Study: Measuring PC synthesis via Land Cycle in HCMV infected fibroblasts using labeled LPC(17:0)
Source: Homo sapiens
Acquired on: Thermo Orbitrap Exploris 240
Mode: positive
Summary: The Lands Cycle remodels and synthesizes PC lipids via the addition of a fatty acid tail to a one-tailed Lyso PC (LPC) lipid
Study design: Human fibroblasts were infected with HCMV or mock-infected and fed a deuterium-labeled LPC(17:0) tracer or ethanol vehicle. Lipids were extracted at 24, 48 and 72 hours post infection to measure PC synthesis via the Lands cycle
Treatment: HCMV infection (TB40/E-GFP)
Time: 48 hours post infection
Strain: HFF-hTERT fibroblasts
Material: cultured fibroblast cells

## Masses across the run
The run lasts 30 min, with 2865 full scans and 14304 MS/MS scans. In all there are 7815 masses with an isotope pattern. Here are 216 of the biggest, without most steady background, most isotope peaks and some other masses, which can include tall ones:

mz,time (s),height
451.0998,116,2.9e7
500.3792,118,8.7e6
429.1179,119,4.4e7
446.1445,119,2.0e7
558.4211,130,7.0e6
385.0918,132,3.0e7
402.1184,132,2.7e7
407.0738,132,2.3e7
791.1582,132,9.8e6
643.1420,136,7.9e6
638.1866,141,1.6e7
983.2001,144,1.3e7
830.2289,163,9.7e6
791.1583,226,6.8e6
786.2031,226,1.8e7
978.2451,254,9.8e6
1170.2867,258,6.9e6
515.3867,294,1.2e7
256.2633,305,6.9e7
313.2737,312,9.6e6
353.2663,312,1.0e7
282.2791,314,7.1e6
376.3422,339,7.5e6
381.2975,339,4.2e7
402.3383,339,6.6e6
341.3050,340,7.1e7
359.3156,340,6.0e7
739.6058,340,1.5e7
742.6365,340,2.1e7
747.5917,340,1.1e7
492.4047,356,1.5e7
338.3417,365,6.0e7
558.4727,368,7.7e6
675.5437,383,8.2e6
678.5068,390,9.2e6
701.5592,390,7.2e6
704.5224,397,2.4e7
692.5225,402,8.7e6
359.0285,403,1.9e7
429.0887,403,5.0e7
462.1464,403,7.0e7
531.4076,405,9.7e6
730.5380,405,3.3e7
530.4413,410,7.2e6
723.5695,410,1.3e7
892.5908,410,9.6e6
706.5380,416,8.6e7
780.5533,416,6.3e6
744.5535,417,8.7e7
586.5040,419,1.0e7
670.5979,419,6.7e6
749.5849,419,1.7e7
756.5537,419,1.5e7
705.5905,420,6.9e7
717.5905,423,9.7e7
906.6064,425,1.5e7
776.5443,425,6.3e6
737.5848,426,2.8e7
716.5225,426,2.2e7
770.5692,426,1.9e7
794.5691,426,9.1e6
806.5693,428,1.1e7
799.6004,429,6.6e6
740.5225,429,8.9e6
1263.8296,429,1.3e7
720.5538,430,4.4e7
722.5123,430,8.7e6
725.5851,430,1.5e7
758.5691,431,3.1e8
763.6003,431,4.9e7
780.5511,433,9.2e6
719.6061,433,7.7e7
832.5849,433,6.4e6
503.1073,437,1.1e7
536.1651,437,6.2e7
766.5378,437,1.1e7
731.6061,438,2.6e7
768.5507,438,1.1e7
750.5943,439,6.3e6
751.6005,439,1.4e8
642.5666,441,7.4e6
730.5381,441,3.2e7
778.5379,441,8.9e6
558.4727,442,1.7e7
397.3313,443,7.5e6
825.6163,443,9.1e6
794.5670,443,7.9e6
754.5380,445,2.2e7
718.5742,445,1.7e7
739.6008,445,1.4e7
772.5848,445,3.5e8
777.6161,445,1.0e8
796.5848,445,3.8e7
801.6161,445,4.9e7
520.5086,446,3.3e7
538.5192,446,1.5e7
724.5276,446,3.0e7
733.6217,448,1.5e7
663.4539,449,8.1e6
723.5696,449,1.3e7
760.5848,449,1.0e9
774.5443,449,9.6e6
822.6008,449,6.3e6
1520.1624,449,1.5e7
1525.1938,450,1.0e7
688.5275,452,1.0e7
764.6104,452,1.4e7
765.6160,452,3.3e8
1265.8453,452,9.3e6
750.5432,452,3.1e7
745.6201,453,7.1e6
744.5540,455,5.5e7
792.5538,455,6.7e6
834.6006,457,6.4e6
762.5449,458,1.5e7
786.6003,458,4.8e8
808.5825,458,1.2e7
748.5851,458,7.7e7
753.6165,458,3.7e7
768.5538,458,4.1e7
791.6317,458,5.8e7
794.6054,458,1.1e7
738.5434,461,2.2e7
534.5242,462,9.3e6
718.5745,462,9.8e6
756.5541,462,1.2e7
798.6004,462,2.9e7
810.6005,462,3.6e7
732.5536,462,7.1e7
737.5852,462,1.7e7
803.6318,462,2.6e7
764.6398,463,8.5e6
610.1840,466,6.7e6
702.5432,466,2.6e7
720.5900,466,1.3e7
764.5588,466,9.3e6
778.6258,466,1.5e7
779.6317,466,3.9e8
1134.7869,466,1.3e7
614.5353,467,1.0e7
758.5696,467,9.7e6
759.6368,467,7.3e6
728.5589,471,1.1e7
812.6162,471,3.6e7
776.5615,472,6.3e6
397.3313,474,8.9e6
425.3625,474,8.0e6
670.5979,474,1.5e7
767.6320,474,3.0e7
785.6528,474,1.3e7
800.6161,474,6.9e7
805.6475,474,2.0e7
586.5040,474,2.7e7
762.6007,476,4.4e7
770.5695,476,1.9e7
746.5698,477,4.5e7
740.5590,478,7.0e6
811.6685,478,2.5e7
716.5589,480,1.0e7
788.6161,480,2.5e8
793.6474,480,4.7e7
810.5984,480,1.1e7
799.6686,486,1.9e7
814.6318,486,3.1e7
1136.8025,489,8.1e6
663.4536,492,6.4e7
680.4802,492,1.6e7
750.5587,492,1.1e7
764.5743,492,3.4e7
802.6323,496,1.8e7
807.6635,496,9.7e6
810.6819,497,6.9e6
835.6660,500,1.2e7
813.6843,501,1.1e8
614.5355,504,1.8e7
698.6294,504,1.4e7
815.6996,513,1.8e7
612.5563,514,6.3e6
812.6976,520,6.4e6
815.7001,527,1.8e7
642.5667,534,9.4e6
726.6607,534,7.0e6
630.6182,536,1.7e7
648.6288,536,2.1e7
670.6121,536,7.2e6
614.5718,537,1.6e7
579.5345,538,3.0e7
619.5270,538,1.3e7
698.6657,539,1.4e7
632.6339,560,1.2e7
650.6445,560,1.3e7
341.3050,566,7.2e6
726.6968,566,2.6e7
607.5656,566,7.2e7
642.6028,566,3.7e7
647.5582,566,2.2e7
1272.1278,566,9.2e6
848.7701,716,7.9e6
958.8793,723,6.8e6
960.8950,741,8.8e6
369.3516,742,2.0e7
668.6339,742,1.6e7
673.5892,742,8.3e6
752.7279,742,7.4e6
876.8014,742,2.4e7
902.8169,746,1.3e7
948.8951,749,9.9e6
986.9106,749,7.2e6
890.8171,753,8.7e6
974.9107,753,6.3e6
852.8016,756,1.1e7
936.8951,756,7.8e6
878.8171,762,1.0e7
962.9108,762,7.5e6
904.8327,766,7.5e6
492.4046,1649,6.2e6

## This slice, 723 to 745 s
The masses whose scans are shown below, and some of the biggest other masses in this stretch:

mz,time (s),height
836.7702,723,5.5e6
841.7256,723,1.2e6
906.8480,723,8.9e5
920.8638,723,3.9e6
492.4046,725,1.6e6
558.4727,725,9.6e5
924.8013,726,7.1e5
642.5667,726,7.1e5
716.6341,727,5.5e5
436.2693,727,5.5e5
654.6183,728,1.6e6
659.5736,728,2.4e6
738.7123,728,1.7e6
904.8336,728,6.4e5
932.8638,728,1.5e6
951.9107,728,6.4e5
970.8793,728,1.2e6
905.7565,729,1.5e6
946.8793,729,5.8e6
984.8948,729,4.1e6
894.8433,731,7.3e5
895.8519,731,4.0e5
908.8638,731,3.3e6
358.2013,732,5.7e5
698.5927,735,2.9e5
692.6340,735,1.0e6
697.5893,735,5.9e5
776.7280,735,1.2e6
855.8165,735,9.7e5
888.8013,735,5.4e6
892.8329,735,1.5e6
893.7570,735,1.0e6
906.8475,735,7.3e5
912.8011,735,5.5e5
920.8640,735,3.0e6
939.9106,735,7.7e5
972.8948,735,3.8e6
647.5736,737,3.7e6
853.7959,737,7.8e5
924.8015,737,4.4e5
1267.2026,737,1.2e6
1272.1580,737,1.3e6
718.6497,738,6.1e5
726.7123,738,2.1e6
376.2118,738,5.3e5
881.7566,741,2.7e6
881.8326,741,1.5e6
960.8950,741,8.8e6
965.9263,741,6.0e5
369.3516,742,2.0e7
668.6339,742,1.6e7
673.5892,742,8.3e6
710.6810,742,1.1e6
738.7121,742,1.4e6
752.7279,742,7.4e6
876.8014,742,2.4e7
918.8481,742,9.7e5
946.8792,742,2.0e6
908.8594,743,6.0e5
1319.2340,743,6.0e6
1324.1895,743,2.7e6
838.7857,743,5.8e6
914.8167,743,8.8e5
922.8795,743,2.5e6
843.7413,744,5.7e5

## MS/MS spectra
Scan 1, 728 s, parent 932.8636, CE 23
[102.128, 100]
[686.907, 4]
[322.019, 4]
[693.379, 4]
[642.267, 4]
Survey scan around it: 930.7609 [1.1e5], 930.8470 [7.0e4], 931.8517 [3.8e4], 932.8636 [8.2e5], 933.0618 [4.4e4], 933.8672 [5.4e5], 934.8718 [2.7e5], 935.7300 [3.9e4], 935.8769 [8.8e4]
Tentative composition C59H114NO6+. Estimated probability 0.53.

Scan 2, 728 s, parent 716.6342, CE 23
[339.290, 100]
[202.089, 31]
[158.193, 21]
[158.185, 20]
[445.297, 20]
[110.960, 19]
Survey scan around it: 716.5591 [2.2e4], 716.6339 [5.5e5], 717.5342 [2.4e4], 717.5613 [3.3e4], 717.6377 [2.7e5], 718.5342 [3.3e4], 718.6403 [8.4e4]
Tentative composition C49H82NO2+. This scan alone may not settle the call. Much of the strong signal is not assigned to this ion.

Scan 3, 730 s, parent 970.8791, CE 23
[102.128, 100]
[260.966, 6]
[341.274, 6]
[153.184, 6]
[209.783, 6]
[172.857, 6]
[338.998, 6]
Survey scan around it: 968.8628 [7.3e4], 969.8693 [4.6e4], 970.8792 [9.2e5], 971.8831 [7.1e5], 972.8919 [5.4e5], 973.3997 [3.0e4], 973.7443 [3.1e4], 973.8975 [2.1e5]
Tentative composition C62H116NO6+. Estimated probability 0.74.

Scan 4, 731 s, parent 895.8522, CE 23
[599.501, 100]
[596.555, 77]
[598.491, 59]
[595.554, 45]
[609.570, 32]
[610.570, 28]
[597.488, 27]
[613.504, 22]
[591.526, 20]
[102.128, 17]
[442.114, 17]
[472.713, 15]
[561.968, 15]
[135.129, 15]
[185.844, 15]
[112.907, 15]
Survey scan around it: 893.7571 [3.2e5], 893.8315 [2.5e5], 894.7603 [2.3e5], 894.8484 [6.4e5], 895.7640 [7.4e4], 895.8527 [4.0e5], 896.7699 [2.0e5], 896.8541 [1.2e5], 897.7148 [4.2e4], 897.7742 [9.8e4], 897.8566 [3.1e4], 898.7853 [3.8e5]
Tentative composition C56H112NO6+. What was isolated is the M+1 isotope of that ion.

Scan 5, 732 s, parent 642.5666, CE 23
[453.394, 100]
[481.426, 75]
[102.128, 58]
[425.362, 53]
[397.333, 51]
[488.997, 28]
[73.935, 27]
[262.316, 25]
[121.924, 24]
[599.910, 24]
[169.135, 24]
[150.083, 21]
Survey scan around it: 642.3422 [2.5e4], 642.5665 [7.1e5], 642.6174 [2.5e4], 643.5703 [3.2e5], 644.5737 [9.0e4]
Ion formula C38H76NO6+; adduct and structure open. Estimated probability 0.98. Class: Glycerolipids. This scan alone may not settle the call.
Peaks: m/z 481.426 C30H57O4+ loss of C8H19NO2 | m/z 453.394 C28H53O4+ loss of C10H23NO2 | m/z 425.362 C26H49O4+

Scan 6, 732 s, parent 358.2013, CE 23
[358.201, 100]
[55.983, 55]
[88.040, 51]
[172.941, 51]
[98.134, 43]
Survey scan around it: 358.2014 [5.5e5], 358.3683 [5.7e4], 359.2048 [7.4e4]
Tentative composition C21H28NO4+.

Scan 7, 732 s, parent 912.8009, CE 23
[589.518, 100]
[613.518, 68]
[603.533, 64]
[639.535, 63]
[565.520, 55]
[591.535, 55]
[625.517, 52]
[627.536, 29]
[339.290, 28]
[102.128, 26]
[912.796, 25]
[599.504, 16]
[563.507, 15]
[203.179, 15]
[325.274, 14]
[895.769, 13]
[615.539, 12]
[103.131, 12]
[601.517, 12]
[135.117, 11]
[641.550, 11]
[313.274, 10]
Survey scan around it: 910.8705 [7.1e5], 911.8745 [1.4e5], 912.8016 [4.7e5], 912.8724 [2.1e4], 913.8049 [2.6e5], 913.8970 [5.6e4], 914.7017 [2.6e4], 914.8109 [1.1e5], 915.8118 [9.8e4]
Ion formula C58H106NO6+; adduct and structure open. Estimated probability 0.97.
Peaks: m/z 912.796 C58H106NO6+ (precursor) | m/z 641.550 C42H73O4+ | m/z 639.535 C42H71O4+ | m/z 627.536 C41H71O4+ | m/z 625.517 C41H69O4+ | m/z 613.518 C40H69O4+ | m/z 603.533 C39H71O4+ | m/z 601.517 C39H69O4+ | m/z 599.504 C39H67O4+ | m/z 591.535 C38H71O4+ | m/z 589.518 C38H69O4+ | m/z 565.520 C36H69O4+ | m/z 563.507 C39H65NO+• | m/z 339.290 C21H39O3+ | m/z 325.274 C20H37O3+ | m/z 313.274 C19H37O3+ | m/z 203.179 C15H23+ | m/z 135.117 C10H15+

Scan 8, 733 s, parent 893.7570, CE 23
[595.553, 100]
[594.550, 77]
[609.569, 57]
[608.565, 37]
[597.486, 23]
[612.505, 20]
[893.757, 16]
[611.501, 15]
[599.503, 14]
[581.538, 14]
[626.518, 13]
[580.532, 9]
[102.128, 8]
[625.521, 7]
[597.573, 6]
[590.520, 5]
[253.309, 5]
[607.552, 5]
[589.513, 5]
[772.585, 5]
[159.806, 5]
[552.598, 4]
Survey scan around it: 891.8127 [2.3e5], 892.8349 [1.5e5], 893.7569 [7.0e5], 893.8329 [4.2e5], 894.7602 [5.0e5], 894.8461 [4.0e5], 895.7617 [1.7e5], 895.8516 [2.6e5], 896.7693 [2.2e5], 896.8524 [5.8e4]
Ion formula C56H102NaO6+; adduct and structure open. This scan alone may not settle the call. Much of the strong signal is not assigned to this ion.

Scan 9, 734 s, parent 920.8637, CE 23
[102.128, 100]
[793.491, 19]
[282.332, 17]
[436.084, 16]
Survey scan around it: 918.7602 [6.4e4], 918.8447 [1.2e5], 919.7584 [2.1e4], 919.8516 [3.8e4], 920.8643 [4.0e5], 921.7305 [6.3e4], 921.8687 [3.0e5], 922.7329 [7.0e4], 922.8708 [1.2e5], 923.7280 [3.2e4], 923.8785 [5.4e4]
Tentative composition C58H114NO6+. Estimated probability 0.89. Class: Glycerolipids.

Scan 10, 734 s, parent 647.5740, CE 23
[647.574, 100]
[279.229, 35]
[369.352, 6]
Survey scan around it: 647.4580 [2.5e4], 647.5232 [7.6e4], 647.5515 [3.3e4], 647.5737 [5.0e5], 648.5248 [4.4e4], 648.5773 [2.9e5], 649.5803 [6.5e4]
[M+Na]+ of C43H76O2; a weak lead is Cholesteryl palmitate, CCCCCCCCCCCCCCCC(=O)OC1CCC2(C)C(=CCC3C2CCC2(C)C(C(C)CCCC(C)C)CCC32)C1 or something close to it. Estimated probability 0.52.
Chance of each structure for C43H76O2 [M+Na]+: Cholesteryl palmitate, CCCCCCCCCCCCCCCC(=O)OC1CCC2(C)C(=CCC3C2CCC2(C)C(C(C)CCCC(C)C)CCC32)C1: 0.36 | none of these: 0.64
Peaks: m/z 647.574 C43H76NaO2+ (precursor) | m/z 369.352 C27H45+ | m/z 279.229 C16H32NaO2+

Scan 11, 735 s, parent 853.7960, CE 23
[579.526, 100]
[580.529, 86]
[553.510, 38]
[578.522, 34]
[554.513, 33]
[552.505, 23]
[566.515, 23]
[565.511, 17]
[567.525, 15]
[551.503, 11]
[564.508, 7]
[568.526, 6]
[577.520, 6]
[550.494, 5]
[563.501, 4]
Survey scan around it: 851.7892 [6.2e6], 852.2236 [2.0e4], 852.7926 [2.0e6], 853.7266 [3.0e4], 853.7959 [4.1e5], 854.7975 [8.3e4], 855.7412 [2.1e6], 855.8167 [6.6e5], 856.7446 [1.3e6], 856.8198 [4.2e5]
Ion formula C52H105N2O6+; adduct and structure open. This ion alone may not settle the call.

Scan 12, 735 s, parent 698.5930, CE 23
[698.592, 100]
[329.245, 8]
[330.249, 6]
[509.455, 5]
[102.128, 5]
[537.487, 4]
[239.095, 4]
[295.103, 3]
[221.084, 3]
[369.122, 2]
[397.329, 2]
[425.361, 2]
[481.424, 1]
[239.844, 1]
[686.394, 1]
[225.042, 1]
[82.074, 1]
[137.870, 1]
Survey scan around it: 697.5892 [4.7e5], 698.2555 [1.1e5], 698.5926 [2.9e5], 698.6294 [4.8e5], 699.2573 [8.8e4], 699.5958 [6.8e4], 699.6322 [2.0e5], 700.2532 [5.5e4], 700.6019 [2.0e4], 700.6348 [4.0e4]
Tentative composition C47H78NaO2+. What was isolated is the M+1 isotope of that ion. The spectrum may be mixed.

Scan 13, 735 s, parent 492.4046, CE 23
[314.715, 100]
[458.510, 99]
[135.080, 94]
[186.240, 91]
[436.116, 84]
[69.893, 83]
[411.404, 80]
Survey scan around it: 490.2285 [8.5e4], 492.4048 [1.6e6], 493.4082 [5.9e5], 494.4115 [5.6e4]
Tentative composition C30H54NO4+. This scan alone may not settle the call. Much of the strong signal is not assigned to this ion.

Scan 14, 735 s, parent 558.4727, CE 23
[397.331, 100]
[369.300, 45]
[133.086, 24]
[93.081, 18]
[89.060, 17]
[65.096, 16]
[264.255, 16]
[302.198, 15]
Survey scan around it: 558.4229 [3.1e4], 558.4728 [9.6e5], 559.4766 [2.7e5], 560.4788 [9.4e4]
Tentative composition C32H64NO6+.
Peaks: m/z 397.331 C24H45O4+ loss of C8H19NO2 | m/z 369.300 C22H41O4+ loss of C10H23NO2

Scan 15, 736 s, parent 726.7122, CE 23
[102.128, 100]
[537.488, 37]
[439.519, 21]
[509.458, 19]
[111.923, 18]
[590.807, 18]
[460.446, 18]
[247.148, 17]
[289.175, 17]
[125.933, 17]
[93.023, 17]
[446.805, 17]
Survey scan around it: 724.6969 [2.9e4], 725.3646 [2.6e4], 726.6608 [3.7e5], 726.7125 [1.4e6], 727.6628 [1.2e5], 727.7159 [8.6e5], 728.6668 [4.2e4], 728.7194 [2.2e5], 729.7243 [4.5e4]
Tentative composition C49H92NO2+. This scan alone may not settle the call.

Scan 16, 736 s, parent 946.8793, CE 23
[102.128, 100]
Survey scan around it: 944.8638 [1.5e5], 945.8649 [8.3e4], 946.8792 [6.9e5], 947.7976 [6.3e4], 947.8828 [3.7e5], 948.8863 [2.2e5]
Tentative composition C60H116NO6+. Estimated probability 0.74.

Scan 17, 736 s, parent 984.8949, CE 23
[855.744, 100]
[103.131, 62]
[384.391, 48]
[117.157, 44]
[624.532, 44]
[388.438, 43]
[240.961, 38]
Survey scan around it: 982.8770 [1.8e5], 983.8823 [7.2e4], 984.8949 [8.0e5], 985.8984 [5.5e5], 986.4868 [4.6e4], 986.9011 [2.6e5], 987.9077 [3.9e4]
Tentative composition C63H118NO6+.

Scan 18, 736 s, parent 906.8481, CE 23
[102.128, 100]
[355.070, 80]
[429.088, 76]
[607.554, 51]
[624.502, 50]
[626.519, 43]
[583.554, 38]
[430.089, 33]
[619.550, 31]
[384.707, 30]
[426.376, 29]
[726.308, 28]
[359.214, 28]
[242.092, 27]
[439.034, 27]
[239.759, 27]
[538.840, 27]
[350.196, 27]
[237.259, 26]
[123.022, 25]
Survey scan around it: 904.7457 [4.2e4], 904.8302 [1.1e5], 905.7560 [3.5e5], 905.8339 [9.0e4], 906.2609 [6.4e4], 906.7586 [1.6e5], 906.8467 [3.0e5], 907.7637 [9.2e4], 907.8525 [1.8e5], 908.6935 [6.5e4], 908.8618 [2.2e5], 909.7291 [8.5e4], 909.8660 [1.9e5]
Tentative composition C57H112NO6+.

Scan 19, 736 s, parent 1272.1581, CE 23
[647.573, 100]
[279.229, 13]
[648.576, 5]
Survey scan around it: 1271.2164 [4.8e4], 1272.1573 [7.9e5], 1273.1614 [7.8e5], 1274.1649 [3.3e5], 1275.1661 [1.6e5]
Comes out with scan 10, and together they fit one molecule, C43H76O2, as [M+Na]+ there and [2M+Na]+ here. The ion is then C86H152NaO4+.

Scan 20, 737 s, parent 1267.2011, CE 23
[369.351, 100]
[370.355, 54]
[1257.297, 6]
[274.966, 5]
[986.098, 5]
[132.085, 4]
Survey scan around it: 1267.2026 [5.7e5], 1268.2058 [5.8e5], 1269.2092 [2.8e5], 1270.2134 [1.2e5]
Tentative composition C86H156NO4+. This ion alone may not settle the call. Estimated probability 0.82.
Peaks: m/z 986.098 C69H141O+ | m/z 369.351 C27H45+

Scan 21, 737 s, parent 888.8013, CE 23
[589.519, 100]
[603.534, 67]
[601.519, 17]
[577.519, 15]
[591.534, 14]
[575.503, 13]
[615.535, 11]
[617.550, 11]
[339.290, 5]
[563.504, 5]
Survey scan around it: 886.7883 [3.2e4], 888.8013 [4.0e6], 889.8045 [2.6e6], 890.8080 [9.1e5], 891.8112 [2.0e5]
triacylglycerol; TG 53:3; C56H102O6; [M+NH4]+. Sum composition; the individual chains are not resolved.
Peaks: m/z 617.550 C40H73O4+ | m/z 615.535 C40H71O4+ | m/z 603.534 C39H71O4+ | m/z 601.519 C39H69O4+ | m/z 591.534 C38H71O4+ | m/z 589.519 C38H69O4+ | m/z 577.519 C37H69O4+ | m/z 575.503 C37H67O4+ | m/z 563.504 C36H67O4+ | m/z 339.290 C21H39O3+

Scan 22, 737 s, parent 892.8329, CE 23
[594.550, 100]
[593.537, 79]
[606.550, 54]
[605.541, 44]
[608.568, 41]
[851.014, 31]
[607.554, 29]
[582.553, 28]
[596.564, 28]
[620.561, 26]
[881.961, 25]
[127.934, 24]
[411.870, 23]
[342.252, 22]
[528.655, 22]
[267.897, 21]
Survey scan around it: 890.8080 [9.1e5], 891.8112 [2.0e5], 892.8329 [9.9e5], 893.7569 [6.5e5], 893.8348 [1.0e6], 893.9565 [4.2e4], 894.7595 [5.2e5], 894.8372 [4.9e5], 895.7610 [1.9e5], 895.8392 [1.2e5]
Tentative composition C56H110NO6+.

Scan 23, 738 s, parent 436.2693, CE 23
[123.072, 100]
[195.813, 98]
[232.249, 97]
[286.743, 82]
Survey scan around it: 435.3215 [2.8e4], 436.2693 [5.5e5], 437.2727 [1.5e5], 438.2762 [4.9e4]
Tentative composition C24H38NO6+. Much of the strong signal is not assigned to this ion.

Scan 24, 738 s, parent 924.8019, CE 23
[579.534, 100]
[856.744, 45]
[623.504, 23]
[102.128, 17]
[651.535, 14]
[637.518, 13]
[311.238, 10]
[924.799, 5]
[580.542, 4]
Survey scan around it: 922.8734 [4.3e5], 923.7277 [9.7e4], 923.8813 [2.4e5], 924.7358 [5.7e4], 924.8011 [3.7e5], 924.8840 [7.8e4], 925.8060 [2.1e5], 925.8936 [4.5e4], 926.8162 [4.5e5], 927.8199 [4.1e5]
Ion formula C59H106NO6+; adduct and structure open. Estimated probability 0.99. Class: Glycerolipids.
Peaks: m/z 924.799 C59H106NO6+ (precursor) | m/z 651.535 C43H71O4+ | m/z 637.518 C42H69O4+ | m/z 623.504 C41H67O4+ | m/z 579.534 C37H71O4+ | m/z 311.238 C22H31O+

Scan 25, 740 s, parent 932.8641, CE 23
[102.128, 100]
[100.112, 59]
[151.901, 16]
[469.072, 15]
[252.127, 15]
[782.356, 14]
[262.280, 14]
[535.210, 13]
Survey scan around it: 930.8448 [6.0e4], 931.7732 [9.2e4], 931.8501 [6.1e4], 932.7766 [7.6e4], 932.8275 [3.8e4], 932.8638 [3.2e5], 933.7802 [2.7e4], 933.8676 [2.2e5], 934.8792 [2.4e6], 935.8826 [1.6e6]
Tentative composition C59H114NO6+. Estimated probability 0.82.

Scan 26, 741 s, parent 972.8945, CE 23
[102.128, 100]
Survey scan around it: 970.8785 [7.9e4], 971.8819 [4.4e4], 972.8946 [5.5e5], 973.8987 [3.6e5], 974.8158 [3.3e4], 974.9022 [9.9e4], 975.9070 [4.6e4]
Ion formula C62H118NO6+; adduct and structure open. This scan alone may not settle the call. Estimated probability 0.91.

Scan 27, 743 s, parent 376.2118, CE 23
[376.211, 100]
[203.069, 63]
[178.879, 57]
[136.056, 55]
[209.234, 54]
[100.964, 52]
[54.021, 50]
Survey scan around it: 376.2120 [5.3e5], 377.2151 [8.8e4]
Tentative composition C21H30NO5+. This scan alone may not settle the call. Much of the strong signal is not assigned to this ion.

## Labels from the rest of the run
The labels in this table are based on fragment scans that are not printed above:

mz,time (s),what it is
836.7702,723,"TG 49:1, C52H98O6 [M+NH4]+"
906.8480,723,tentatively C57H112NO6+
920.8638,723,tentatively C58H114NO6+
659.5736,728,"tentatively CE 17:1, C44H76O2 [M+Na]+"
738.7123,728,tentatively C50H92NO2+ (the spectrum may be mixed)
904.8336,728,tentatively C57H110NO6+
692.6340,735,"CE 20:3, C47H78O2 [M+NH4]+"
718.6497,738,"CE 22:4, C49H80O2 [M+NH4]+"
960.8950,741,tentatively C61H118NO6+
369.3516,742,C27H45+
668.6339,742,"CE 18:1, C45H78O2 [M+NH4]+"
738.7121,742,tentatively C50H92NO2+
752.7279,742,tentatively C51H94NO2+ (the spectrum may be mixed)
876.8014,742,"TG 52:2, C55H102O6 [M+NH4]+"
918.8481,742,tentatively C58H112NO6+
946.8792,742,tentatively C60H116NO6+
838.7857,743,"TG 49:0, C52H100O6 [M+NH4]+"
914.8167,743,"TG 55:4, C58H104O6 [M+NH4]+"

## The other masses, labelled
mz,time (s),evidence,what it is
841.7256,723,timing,probably [M+Na]+ of the molecule that gives 836.7702 (TG 49:1)
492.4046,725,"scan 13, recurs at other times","tentatively C30H54NO4+ (the spectrum may be mixed) (perhaps background, or a peak's tail)"
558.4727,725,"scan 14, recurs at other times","tentatively C32H64NO6+ (perhaps background, or a peak's tail)"
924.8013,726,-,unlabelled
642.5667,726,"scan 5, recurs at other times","probably C38H76NO6+ (perhaps background, or a peak's tail)"
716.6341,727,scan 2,tentatively C49H82NO2+ (the spectrum may be mixed)
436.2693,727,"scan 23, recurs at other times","tentatively C24H38NO6+ (the spectrum may be mixed) (perhaps background, or a peak's tail)"
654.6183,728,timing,probably [M+NH4]+ of the molecule that gives 659.5736 (tentatively CE 17:1)
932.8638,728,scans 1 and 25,tentatively C59H114NO6+
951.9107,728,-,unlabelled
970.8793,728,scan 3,tentatively C62H116NO6+
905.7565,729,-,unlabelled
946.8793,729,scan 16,tentatively C60H116NO6+
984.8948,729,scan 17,tentatively C63H118NO6+
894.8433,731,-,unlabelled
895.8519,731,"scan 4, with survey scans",probably an isotope peak of 894.8433
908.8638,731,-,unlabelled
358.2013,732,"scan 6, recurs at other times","tentatively C21H28NO4+ (perhaps background, or a peak's tail)"
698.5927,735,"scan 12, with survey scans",probably an isotope peak of 697.5893
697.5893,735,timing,probably [M+Na]+ of the molecule that gives 692.6340 (CE 20:3)
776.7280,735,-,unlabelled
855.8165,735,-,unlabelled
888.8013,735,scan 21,"TG 53:3, C56H102O6 [M+NH4]+"
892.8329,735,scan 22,tentatively C56H110NO6+
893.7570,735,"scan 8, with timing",probably [M+Na]+ of the molecule that gives 888.8013 (TG 53:3)
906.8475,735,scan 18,tentatively C57H112NO6+
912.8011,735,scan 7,C58H106NO6+
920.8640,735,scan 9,tentatively C58H114NO6+
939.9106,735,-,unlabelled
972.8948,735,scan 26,probably C62H118NO6+
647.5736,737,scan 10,"tentatively Cholesteryl palmitate or an isomer, C43H76O2 [M+Na]+"
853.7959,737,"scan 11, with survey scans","probably an isotope peak of 850.7858, and not the ion that its scan alone suggests"
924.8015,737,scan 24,C59H106NO6+
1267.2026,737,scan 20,tentatively C86H156NO4+
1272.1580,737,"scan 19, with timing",probably [2M+Na]+ of the molecule that gives 647.5736 (tentatively Cholesteryl palmitate or an isomer)
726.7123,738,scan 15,tentatively C49H92NO2+
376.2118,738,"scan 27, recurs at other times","tentatively C21H30NO5+ (the spectrum may be mixed) (perhaps background, or a peak's tail)"
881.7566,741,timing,probably [M+Na]+ of the molecule that gives 876.8014 (TG 52:2)
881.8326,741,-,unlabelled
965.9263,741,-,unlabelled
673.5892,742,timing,probably [M+Na]+ of the molecule that gives 668.6339 (CE 18:1)
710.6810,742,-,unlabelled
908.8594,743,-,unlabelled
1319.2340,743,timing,probably [2M+NH4]+ of the molecule that gives 668.6339 (CE 18:1)
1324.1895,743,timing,probably [2M+Na]+ of the molecule that gives 668.6339 (CE 18:1)
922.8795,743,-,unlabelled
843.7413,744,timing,probably [M+Na]+ of the molecule that gives 838.7857 (TG 49:0)

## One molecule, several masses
- At 723 s, 2 masses probably come from one molecule, TG 49:1 (C52H98O6): 836.7702 [M+NH4]+ and 841.7256 [M+Na]+.
- At 728 s, 2 masses probably come from one molecule, tentatively CE 17:1 (C44H76O2): 659.5736 [M+Na]+ and 654.6183 [M+NH4]+.
- At 735 s, 2 masses probably come from one molecule, TG 53:3 (C56H102O6): 888.8013 [M+NH4]+ and 893.7570 [M+Na]+.
- At 735 s, 2 masses probably come from one molecule, CE 20:3 (C47H78O2): 692.6340 [M+NH4]+ and 697.5893 [M+Na]+.
- At 737 s, 2 masses probably come from one molecule, tentatively Cholesteryl palmitate or an isomer (C43H76O2): 647.5736 [M+Na]+ and 1272.1580 [2M+Na]+.
- At 742 s, 2 masses probably come from one molecule, TG 52:2 (C55H102O6): 876.8014 [M+NH4]+ and 881.7566 [M+Na]+.
- At 742 s, 4 masses probably come from one molecule, CE 18:1 (C45H78O2): 668.6339 [M+NH4]+, 673.5892 [M+Na]+, 1324.1895 [2M+Na]+ and 1319.2340 [2M+NH4]+.
- At 743 s, 2 masses probably come from one molecule, TG 49:0 (C52H100O6): 838.7857 [M+NH4]+ and 843.7413 [M+Na]+.